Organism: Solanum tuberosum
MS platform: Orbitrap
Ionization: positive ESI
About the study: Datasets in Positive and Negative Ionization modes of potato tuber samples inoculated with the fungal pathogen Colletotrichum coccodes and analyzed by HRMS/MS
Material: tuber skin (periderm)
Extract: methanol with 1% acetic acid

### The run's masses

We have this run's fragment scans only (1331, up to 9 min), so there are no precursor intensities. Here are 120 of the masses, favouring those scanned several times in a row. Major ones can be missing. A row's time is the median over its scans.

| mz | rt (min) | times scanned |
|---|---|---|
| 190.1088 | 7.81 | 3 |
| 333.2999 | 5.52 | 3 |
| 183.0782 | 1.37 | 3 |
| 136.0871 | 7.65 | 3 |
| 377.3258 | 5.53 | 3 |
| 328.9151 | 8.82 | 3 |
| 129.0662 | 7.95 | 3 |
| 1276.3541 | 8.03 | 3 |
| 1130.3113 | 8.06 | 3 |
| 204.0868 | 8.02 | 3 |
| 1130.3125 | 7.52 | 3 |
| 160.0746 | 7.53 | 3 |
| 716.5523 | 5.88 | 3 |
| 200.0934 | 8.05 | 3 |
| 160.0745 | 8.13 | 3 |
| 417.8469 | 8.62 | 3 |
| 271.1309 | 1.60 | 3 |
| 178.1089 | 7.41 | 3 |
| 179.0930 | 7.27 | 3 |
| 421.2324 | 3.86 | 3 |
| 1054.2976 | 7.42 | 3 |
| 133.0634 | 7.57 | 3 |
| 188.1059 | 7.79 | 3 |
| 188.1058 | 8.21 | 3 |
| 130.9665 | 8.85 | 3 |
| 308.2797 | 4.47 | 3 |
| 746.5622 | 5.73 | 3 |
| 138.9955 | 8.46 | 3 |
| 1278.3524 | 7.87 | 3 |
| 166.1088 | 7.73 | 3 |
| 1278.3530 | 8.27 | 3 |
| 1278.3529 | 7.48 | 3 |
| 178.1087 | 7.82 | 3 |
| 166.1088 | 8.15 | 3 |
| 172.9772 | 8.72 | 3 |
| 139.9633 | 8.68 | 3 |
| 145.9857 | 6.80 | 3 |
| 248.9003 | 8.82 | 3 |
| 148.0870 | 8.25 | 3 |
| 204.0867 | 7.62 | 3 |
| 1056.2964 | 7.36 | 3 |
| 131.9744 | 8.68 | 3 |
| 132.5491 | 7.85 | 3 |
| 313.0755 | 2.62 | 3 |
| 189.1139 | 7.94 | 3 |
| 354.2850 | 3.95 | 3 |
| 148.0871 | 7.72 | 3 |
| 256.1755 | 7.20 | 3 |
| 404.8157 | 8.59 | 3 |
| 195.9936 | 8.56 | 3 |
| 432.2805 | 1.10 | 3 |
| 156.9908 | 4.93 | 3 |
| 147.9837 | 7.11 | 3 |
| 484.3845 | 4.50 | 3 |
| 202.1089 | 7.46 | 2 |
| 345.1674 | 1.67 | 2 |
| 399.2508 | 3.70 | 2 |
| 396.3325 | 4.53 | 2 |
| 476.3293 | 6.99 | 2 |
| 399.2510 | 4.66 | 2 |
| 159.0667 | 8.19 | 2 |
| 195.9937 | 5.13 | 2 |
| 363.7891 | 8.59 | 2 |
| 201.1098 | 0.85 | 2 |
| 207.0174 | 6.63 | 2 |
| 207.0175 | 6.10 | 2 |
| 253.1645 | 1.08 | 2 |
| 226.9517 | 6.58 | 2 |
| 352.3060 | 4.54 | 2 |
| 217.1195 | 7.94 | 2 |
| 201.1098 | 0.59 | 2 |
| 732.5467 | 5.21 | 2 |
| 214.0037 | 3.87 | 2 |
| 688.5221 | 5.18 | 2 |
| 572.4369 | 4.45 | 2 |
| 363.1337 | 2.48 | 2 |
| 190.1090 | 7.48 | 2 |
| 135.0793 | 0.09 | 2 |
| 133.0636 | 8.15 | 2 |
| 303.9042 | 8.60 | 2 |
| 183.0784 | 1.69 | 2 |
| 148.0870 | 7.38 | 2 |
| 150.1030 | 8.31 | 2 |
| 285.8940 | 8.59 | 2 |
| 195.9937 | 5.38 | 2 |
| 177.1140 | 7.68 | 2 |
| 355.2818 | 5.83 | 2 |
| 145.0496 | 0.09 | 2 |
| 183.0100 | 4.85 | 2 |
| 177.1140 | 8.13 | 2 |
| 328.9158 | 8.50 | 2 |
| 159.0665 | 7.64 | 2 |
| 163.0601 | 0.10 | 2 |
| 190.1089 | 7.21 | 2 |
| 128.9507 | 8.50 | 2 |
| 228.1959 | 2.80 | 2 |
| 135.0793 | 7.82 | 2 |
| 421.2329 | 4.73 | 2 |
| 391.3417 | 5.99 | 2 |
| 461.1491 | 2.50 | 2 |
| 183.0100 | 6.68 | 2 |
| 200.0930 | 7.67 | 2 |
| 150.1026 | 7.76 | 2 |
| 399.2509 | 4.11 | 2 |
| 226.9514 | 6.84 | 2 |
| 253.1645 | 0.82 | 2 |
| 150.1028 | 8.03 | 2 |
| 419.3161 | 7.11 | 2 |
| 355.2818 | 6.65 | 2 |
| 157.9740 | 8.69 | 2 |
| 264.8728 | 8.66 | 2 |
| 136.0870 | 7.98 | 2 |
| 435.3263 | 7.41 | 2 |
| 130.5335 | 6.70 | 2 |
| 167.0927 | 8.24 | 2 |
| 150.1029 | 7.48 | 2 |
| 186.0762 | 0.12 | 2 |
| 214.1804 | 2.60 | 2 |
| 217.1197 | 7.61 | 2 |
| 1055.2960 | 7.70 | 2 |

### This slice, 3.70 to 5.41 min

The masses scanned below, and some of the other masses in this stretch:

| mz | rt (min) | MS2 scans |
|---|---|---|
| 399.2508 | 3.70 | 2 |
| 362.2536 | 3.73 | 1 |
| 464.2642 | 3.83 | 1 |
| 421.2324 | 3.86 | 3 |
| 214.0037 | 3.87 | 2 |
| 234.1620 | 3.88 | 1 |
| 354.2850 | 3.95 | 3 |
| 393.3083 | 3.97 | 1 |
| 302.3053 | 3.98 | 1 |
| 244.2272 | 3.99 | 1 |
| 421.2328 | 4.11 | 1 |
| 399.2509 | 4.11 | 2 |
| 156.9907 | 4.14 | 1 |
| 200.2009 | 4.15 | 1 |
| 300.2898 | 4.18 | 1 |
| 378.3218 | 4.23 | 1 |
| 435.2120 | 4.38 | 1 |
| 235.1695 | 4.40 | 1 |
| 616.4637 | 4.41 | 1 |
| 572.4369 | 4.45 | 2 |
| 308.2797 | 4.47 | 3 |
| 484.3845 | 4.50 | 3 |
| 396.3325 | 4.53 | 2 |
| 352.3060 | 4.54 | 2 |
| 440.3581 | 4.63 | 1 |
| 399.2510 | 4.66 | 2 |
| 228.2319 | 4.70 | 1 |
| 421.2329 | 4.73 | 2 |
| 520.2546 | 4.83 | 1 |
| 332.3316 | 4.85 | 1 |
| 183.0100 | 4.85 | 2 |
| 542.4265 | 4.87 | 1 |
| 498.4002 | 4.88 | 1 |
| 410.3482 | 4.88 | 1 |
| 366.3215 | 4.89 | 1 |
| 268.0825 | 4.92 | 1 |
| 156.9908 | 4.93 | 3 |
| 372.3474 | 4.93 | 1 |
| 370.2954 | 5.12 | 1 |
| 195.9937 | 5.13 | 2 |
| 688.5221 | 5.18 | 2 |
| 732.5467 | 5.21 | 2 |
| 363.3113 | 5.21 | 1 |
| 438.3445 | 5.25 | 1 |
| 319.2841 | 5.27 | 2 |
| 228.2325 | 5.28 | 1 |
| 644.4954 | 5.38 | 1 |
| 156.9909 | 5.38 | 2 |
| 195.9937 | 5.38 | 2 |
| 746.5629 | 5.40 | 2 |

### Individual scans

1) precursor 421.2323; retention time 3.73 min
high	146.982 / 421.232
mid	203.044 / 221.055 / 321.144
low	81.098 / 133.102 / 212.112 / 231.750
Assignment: Likely formula C18H39O7P ([M+Na]+, ion C18H39NaO7P+). Confidence 0.99.
Peaks: 421.232: C18H39NaO7P+ precursor; 221.055: C6H15NaO5P+; 146.982: C2H5NaO4P+; 133.102: C10H13+
Candidates for C18H39O7P [M+Na]+, with the chance of each: Tri(butoxyethyl)phosphate, CCCCOCCOP(=O)(OCCOCCCC)OCCOCCCC: 0.17; other: 0.83

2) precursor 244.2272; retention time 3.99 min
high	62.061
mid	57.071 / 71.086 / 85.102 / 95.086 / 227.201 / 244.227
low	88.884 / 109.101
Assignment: N-lauroylethanolamine, C14H29NO2, [M+H]+, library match (level 2). SMILES C(CCCCCC)CCCCC(=O)NCCO Shorthand NAE 12:0. The spectrum does not place double bonds or branches.
Peaks: 244.227: C14H30NO2+ precursor; 227.201: C14H27O2+ (NH3 lost); 109.101: C8H13+; 95.086: C7H11+; 71.086: C5H11+ (C9H19NO2 lost); 62.061: C2H8NO+ (C12H22O lost); 57.071: C4H9+ (C10H21NO2 lost)

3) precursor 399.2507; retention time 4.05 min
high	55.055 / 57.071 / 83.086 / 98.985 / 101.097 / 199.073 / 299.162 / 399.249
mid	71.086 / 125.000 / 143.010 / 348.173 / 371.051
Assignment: C18H39O7P, seen as [M+H]+. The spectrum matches Tri(butoxyethyl)phosphate, CCCCOCCOP(=O)(OCCOCCCC)OCCOCCCC (MSI level 2).
Peaks: 399.249: C18H40O7P+ precursor; 299.162: C12H28O6P+ (C6H12O lost); 199.073: C6H16O5P+; 143.010: C2H8O5P+; 125.000: C2H6O4P+; 101.097: C6H13O+; 98.985: H4O4P+; 83.086: C6H11+; 57.071: C4H9+; 55.055: C4H7+

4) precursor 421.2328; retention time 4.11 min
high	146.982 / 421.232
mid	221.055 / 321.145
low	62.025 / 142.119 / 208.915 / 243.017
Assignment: Appears at about the same time as scan 3, and together they fit one molecule, C18H39O7P, as [M+H]+ there and [M+Na]+ here. Tri(butoxyethyl)phosphate, CCCCOCCOP(=O)(OCCOCCCC)OCCOCCCC; C18H39O7P, [M+Na]+. No standard was run. Another ion of the same compound would help confirm this. Confidence 0.90.
Peaks: 421.232: C18H39NaO7P+ precursor; 321.145: C12H27NaO6P+ (C6H12O lost); 146.982: C2H5NaO4P+

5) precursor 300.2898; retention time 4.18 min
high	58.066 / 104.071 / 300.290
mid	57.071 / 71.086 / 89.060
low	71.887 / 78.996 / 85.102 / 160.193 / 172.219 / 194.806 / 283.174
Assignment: Ion formula C18H38NO2+; adduct and structure open. Confidence 1.00.
Peaks: 300.290: C18H38NO2+ precursor; 104.071: C4H10NO2+ (C14H28 lost); 85.102: C6H13+; 71.086: C5H11+; 58.066: C3H8N+; 57.071: C4H9+
Candidates, with the chance of each: laurcetium, CCCCCCCCCCCC[N+](C)(C)CC(=O)OCC as [M]+: 0.06; carboxymethyl-dimethyl-tetradecylazanium, CCCCCCCCCCCCCC[N+](C)(C)CC(=O)O as [M+H]+: 0.04; other: 0.90

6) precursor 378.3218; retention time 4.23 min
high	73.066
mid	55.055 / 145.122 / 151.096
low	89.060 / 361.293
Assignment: Ion formula C20H44NO5+; adduct and structure open. Confidence 0.98.
Peaks: 151.096: C6H15O4+; 145.122: C8H17O2+; 73.066: C4H9O+; 55.055: C4H7+
Candidates, with the chance of each: 1,6,11,16,21-pentaoxacyclopentacosane, C1CCOCCCCOCCCCOCCCCOCCCCOC1 as [M+NH4]+: 0.49; 4-[4-[4-[4-(4-aminobutoxy)butoxy]butoxy]butoxy]butan-1-ol, NCCCCOCCCCOCCCCOCCCCOCCCCO as [M+H]+: 0.06; other: 0.45

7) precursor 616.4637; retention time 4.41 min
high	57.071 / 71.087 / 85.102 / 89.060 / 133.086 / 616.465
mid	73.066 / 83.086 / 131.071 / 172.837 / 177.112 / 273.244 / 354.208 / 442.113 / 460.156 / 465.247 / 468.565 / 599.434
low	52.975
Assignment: Likely formula C30H62O11 ([M+NH4]+, ion C30H66NO11+). Confidence 0.96.
Peaks: 616.465: C30H66NO11+ precursor; 273.244: C16H33O3+; 177.112: C8H17O4+; 133.086: C6H13O3+; 131.071: C6H11O3+; 89.060: C4H9O2+; 85.102: C6H13+; 83.086: C6H11+; 73.066: C4H9O+; 71.087: C5H11+; 57.071: C4H9+
Candidates for C30H62O11 [M+NH4]+, with the chance of each: CCCCCCCCCCOCCOCCOCCOCCOCCOCCOCCOCCOCCOCCO: 0.46; other: 0.54

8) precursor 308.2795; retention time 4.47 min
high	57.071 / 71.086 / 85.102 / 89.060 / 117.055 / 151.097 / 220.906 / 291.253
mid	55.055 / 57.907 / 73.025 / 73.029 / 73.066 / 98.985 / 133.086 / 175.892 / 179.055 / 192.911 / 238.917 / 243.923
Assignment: Likely formula C16H34O4 ([M+NH4]+, ion C16H38NO4+). Confidence 0.92.
Peaks: 151.097: C6H15O4+ (C10H23N lost); 117.055: C5H9O3+; 85.102: C6H13+; 73.066: C4H9O+; 73.029: C3H5O2+; 71.086: C5H11+; 57.071: C4H9+; 55.055: C4H7+
Candidates for C16H34O4 [M+NH4]+, with the chance of each: 2-[2-(2-decoxyethoxy)ethoxy]ethanol, CCCCCCCCCCOCCOCCOCCO: 0.49; 2-[2-[2-(8-methylnonoxy)ethoxy]ethoxy]ethanol, CC(C)CCCCCCCOCCOCCOCCO: 0.14; 2-[2-[2-(3-methylnonoxy)ethoxy]ethoxy]ethanol, CCCCCCC(C)CCOCCOCCOCCO: 0.06; 2-[2-[2-(7-methylnonoxy)ethoxy]ethoxy]ethanol, CCC(C)CCCCCCOCCOCCOCCO: 0.04; other: 0.27

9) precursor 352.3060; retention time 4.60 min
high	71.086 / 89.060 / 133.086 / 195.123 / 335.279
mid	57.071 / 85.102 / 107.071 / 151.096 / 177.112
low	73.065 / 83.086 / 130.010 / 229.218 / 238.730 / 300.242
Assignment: Likely formula C18H38O5 ([M+NH4]+, ion C18H42NO5+). Confidence 0.97.
Peaks: 195.123: C8H19O5+ (C10H23N lost); 151.096: C6H15O4+; 107.071: C4H11O3+; 85.102: C6H13+; 83.086: C6H11+; 71.086: C5H11+; 57.071: C4H9+
Candidates for C18H38O5 [M+NH4]+, with the chance of each: 2-[2-[2-(2-decoxyethoxy)ethoxy]ethoxy]ethanol, CCCCCCCCCCOCCOCCOCCOCCO: 0.37; 2-[2-[2-[2-(8-methylnonoxy)ethoxy]ethoxy]ethoxy]ethanol, CC(C)CCCCCCCOCCOCCOCCOCCO: 0.05; other: 0.58

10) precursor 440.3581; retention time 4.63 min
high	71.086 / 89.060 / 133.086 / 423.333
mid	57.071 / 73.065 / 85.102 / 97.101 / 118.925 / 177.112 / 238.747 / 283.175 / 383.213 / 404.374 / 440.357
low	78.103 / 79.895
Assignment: Likely formula C22H46O7 ([M+NH4]+, ion C22H50NO7+). Confidence 0.94.
Peaks: 440.357: C22H50NO7+ precursor; 423.333: C22H47O7+ (NH3 lost); 177.112: C8H17O4+; 133.086: C6H13O3+; 97.101: C7H13+; 89.060: C4H9O2+; 85.102: C6H13+; 73.065: C4H9O+; 71.086: C5H11+; 57.071: C4H9+
Candidates for C22H46O7 [M+NH4]+, with the chance of each: CCCCCCCCCCOCCOCCOCCOCCOCCOCCO: 0.45; CC(C)CCCCCCCOCCOCCOCCOCCOCCOCCO: 0.06; other: 0.49

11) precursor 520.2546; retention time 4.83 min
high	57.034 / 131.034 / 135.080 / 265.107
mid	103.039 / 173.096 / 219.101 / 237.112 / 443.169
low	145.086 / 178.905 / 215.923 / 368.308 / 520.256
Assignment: Likely formula C27H34O9 ([M+NH4]+, ion C27H38NO9+). Confidence 0.94. Likely class: Benzene and substituted derivatives.
Peaks: 520.256: C27H38NO9+ precursor; 173.096: C12H13O+; 135.080: C9H11O+; 131.034: C5H7O4+; 103.039: C4H7O3+; 57.034: C3H5O+
Candidates for C27H34O9 [M+NH4]+, with the chance of each: CC(C)OCC(COc1ccc(C(C)(C)c2ccc(OCC(COC=O)OC=O)cc2)cc1)OC=O (in silico): 0.12; other: 0.88

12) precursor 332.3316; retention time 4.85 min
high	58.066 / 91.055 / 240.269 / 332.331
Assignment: Benzyl-dimethyl-tetradecylammonium, CCCCCCCCCCCCCC[N+](C)(C)Cc1ccccc1 or a close isomer (C23H42N, [M]+). Confidence 0.97. Likely class: Benzene and substituted derivatives.
Peaks: 332.331: C23H42N+ precursor; 91.055: C7H7+; 58.066: C3H8N+

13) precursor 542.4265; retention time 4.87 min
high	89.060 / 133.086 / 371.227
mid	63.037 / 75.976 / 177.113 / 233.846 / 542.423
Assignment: Likely formula C27H56O9 ([M+NH4]+, ion C27H60NO9+). Confidence 0.98. Likely class: Organooxygen compounds.
Peaks: 542.423: C27H60NO9+ precursor; 177.113: C8H17O4+; 133.086: C6H13O3+; 89.060: C4H9O2+
Candidates for C27H56O9 [M+NH4]+, with the chance of each: CCCCCCCCCCCOCCOCCOCCOCCOCCOCCOCCOCCO: 0.18; CCCCCCCCCC(C)OCCOCCOCCOCCOCCOCCOCCOCCO (in silico): 0.10; CCCCCCCCC(CC)OCCOCCOCCOCCOCCOCCOCCOCCO (in silico): 0.04; other: 0.68

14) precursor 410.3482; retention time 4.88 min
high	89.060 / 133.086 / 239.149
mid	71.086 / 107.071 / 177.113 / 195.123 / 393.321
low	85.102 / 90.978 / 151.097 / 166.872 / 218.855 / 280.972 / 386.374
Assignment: Likely formula C21H44O6 ([M+NH4]+, ion C21H48NO6+). Confidence 0.97. Likely class: Organooxygen compounds.
Peaks: 393.321: C21H45O6+ (NH3 lost); 239.149: C10H23O6+ (C11H25N lost); 195.123: C8H19O5+; 151.097: C6H15O4+; 107.071: C4H11O3+; 71.086: C5H11+
Candidates for C21H44O6 [M+NH4]+, with the chance of each: 2-[2-[2-[2-(2-undecoxyethoxy)ethoxy]ethoxy]ethoxy]ethanol, CCCCCCCCCCCOCCOCCOCCOCCOCCO: 0.43; CCCCCCCCCC(C)OCCOCCOCCOCCOCCO: 0.19; CCCCCCCCC(CC)OCCOCCOCCOCCOCCO: 0.06; other: 0.32

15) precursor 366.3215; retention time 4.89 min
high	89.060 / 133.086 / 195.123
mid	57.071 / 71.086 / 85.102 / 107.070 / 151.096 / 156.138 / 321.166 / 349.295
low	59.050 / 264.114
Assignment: Likely formula C19H40O5 ([M+NH4]+, ion C19H44NO5+). Confidence 0.97.
Peaks: 195.123: C8H19O5+ (C11H25N lost); 156.138: C9H18NO+; 107.070: C4H11O3+; 85.102: C6H13+; 71.086: C5H11+; 59.050: C3H7O+; 57.071: C4H9+
Candidates for C19H40O5 [M+NH4]+, with the chance of each: 2-[2-[2-(2-undecoxyethoxy)ethoxy]ethoxy]ethanol, CCCCCCCCCCCOCCOCCOCCOCCO: 0.49; other: 0.51

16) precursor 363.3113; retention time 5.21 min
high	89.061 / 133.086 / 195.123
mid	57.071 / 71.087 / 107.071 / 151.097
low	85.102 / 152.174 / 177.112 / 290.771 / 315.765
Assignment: Level 3: C20H42O5 | [M+H]+ | 3,6,9,12-Tetraoxatetracosan-1-ol or isomer | CCCCCCCCCCCCOCCOCCOCCOCCO Branching and double-bond position are not determined by this spectrum.
Peaks: 195.123: C8H19O5+ (C12H24 lost); 151.097: C6H15O4+; 107.071: C4H11O3+; 85.102: C6H13+; 71.087: C5H11+; 57.071: C4H9+

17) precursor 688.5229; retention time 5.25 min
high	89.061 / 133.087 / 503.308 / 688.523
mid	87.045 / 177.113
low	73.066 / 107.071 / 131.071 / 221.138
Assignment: Likely formula C34H70O12 ([M+NH4]+, ion C34H74NO12+). Confidence 0.88.
Peaks: 688.523: C34H74NO12+ precursor; 503.308: C22H47O12+ (C12H27N lost); 177.113: C8H17O4+; 133.087: C6H13O3+; 89.061: C4H9O2+; 87.045: C4H7O2+
Candidates for C34H70O12 [M+NH4]+, with the chance of each: CCCCCCCCCCCCOCCOCCOCCOCCOCCOCCOCCOCCOCCOCCOCCO: 0.31; CCCCCCCCCCC(C)OCCOCCOCCOCCOCCOCCOCCOCCOCCOCCOCCO (in silico): 0.04; other: 0.65

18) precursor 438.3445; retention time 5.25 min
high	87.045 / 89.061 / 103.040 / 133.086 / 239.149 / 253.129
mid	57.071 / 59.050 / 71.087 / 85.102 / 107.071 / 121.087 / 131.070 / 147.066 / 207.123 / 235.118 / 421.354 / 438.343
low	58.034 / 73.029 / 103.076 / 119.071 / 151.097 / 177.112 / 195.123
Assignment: Likely formula C22H44O7 ([M+NH4]+, ion C22H48NO7+). Confidence 0.91. Likely class: Carboxylic acids and derivatives.
Peaks: 438.343: C22H48NO7+ precursor; 253.129: C10H21O7+ (C12H27N lost); 239.149: C10H23O6+ (C12H25NO lost); 235.118: C10H19O6+; 207.123: C9H19O5+; 195.123: C8H19O5+; 147.066: C6H11O4+; 133.086: C6H13O3+; 131.070: C6H11O3+; 121.087: C5H13O3+; 107.071: C4H11O3+; 103.040: C4H7O3+; 89.061: C4H9O2+; 87.045: C4H7O2+; 85.102: C6H13+; 71.087: C5H11+; 59.050: C3H7O+; 57.071: C4H9+
Candidates for C22H44O7 [M+NH4]+, with the chance of each: 3,6,9,12,15-Pentaoxaheptacosanoicacid, CCCCCCCCCCCCOCCOCCOCCOCCOCC(=O)O: 0.15; CCCCCCCCCCCCOC(=O)COCCOCCOCCOCCO (in silico): 0.04; other: 0.81

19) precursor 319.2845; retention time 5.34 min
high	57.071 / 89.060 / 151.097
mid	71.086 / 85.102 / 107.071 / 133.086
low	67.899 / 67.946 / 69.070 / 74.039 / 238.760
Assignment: Level 2: Triethylene Glycol Monododecyl Ether | C18H38O4 | [M+H]+ | CCCCCCCCCCCCOCCOCCOCCO Branching and double-bond position are not determined by this spectrum.
Peaks: 151.097: C6H15O4+ (C12H24 lost); 107.071: C4H11O3+; 85.102: C6H13+; 71.086: C5H11+; 57.071: C4H9+

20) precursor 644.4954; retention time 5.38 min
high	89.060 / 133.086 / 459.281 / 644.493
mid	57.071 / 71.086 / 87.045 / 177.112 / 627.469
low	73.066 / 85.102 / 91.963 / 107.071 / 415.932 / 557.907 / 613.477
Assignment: Level 3: related to the [M+NH4]+ ion of Polidocanol, CCCCCCCCCCCCOCCOCCOCCOCCOCCOCCOCCOCCOCCO, with +C2H4O (+44.0262 Da). That gives C32H66O11 ([M+NH4]+). Treat the relationship as a lead only.
Peaks: 644.493: C32H70NO11+ precursor; 627.469: C32H67O11+ (NH3 lost); 459.281: C20H43O11+ (C12H27N lost); 177.112: C8H17O4+; 133.086: C6H13O3+; 107.071: C4H11O3+; 89.060: C4H9O2+; 87.045: C4H7O2+; 85.102: C6H13+; 73.066: C4H9O+; 71.086: C5H11+; 57.071: C4H9+

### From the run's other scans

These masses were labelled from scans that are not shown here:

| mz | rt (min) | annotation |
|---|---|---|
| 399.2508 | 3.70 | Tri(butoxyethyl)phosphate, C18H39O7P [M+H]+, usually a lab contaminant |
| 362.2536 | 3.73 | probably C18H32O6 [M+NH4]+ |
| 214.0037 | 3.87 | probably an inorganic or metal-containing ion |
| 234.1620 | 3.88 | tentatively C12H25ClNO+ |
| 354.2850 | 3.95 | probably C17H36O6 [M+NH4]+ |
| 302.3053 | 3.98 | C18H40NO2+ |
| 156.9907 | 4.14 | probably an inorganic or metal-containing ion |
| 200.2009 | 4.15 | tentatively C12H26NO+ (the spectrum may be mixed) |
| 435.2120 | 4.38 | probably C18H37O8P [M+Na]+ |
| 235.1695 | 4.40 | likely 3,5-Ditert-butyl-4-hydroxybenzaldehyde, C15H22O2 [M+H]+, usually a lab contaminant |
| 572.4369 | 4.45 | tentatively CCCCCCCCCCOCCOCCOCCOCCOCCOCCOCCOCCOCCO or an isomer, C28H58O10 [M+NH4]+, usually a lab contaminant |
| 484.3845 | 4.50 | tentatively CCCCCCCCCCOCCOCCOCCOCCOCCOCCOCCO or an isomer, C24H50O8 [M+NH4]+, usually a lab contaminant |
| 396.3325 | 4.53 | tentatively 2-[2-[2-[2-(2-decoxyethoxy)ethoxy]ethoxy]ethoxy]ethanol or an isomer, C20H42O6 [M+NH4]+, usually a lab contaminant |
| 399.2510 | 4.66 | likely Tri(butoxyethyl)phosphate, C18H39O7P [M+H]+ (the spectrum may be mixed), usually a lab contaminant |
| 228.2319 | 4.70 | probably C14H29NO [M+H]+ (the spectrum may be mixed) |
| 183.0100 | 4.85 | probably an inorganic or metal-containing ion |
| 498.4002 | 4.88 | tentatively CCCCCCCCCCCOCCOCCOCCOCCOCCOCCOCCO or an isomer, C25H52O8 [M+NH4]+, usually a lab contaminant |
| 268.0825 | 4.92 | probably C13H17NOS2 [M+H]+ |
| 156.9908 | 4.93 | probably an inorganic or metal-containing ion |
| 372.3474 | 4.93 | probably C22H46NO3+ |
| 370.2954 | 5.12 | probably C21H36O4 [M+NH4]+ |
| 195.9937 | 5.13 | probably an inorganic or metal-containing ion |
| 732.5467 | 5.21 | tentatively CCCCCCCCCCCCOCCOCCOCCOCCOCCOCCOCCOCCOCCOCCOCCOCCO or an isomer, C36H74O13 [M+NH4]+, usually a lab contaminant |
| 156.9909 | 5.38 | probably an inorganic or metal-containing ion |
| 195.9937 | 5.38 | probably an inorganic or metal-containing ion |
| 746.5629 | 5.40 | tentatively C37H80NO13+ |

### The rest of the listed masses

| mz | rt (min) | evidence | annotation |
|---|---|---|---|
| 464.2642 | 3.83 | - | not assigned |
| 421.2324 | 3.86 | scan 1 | probably C18H39O7P [M+Na]+ |
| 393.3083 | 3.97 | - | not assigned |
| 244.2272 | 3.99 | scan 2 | putatively N-lauroylethanolamine or an isomer, C14H29NO2 [M+H]+ |
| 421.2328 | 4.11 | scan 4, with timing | probably [M+Na]+ of the molecule that gives 399.2509 (putatively Tri(butoxyethyl)phosphate), usually a lab contaminant |
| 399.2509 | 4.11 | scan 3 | putatively Tri(butoxyethyl)phosphate, C18H39O7P [M+H]+, usually a lab contaminant |
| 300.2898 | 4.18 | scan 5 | C18H38NO2+ |
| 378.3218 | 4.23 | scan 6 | C20H44NO5+ |
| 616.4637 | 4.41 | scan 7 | probably C30H62O11 [M+NH4]+, in a PEG-type series, so probably a contaminant |
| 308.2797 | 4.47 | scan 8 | probably C16H34O4 [M+NH4]+, in a PEG-type series, so probably a contaminant |
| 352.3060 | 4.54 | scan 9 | probably C18H38O5 [M+NH4]+, in a PEG-type series, so probably a contaminant |
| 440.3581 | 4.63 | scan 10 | probably C22H46O7 [M+NH4]+, in a PEG-type series, so probably a contaminant |
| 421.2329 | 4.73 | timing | probably [M+Na]+ of the molecule that gives 399.2510 (likely Tri(butoxyethyl)phosphate), usually a lab contaminant |
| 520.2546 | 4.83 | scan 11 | probably C27H34O9 [M+NH4]+ |
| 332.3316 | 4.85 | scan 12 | Benzyl-dimethyl-tetradecylammonium or an isomer, C23H42N [M]+, usually a lab contaminant |
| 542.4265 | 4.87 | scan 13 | probably C27H56O9 [M+NH4]+ |
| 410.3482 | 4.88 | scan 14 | probably C21H44O6 [M+NH4]+ |
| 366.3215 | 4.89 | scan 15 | probably C19H40O5 [M+NH4]+ |
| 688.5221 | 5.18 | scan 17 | probably C34H70O12 [M+NH4]+ |
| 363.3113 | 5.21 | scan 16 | tentatively 3,6,9,12-Tetraoxatetracosan-1-ol or an isomer, C20H42O5 [M+H]+, usually a lab contaminant |
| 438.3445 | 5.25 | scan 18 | probably C22H44O7 [M+NH4]+ |
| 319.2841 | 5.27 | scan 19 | putatively Triethylene Glycol Monododecyl Ether or an isomer, C18H38O4 [M+H]+, usually a lab contaminant |
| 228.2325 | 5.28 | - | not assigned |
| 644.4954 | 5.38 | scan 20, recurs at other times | probably C32H66O11 [M+NH4]+ (perhaps background, or a peak's tail) |

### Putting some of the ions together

- At 4.11 min, 2 masses probably come from one molecule, putatively Tri(butoxyethyl)phosphate (C18H39O7P), usually a lab contaminant: 399.2509 [M+H]+ and 421.2328 [M+Na]+.
- At 4.66 min, 2 masses probably come from one molecule, likely Tri(butoxyethyl)phosphate (C18H39O7P), usually a lab contaminant: 399.2510 [M+H]+ and 421.2329 [M+Na]+.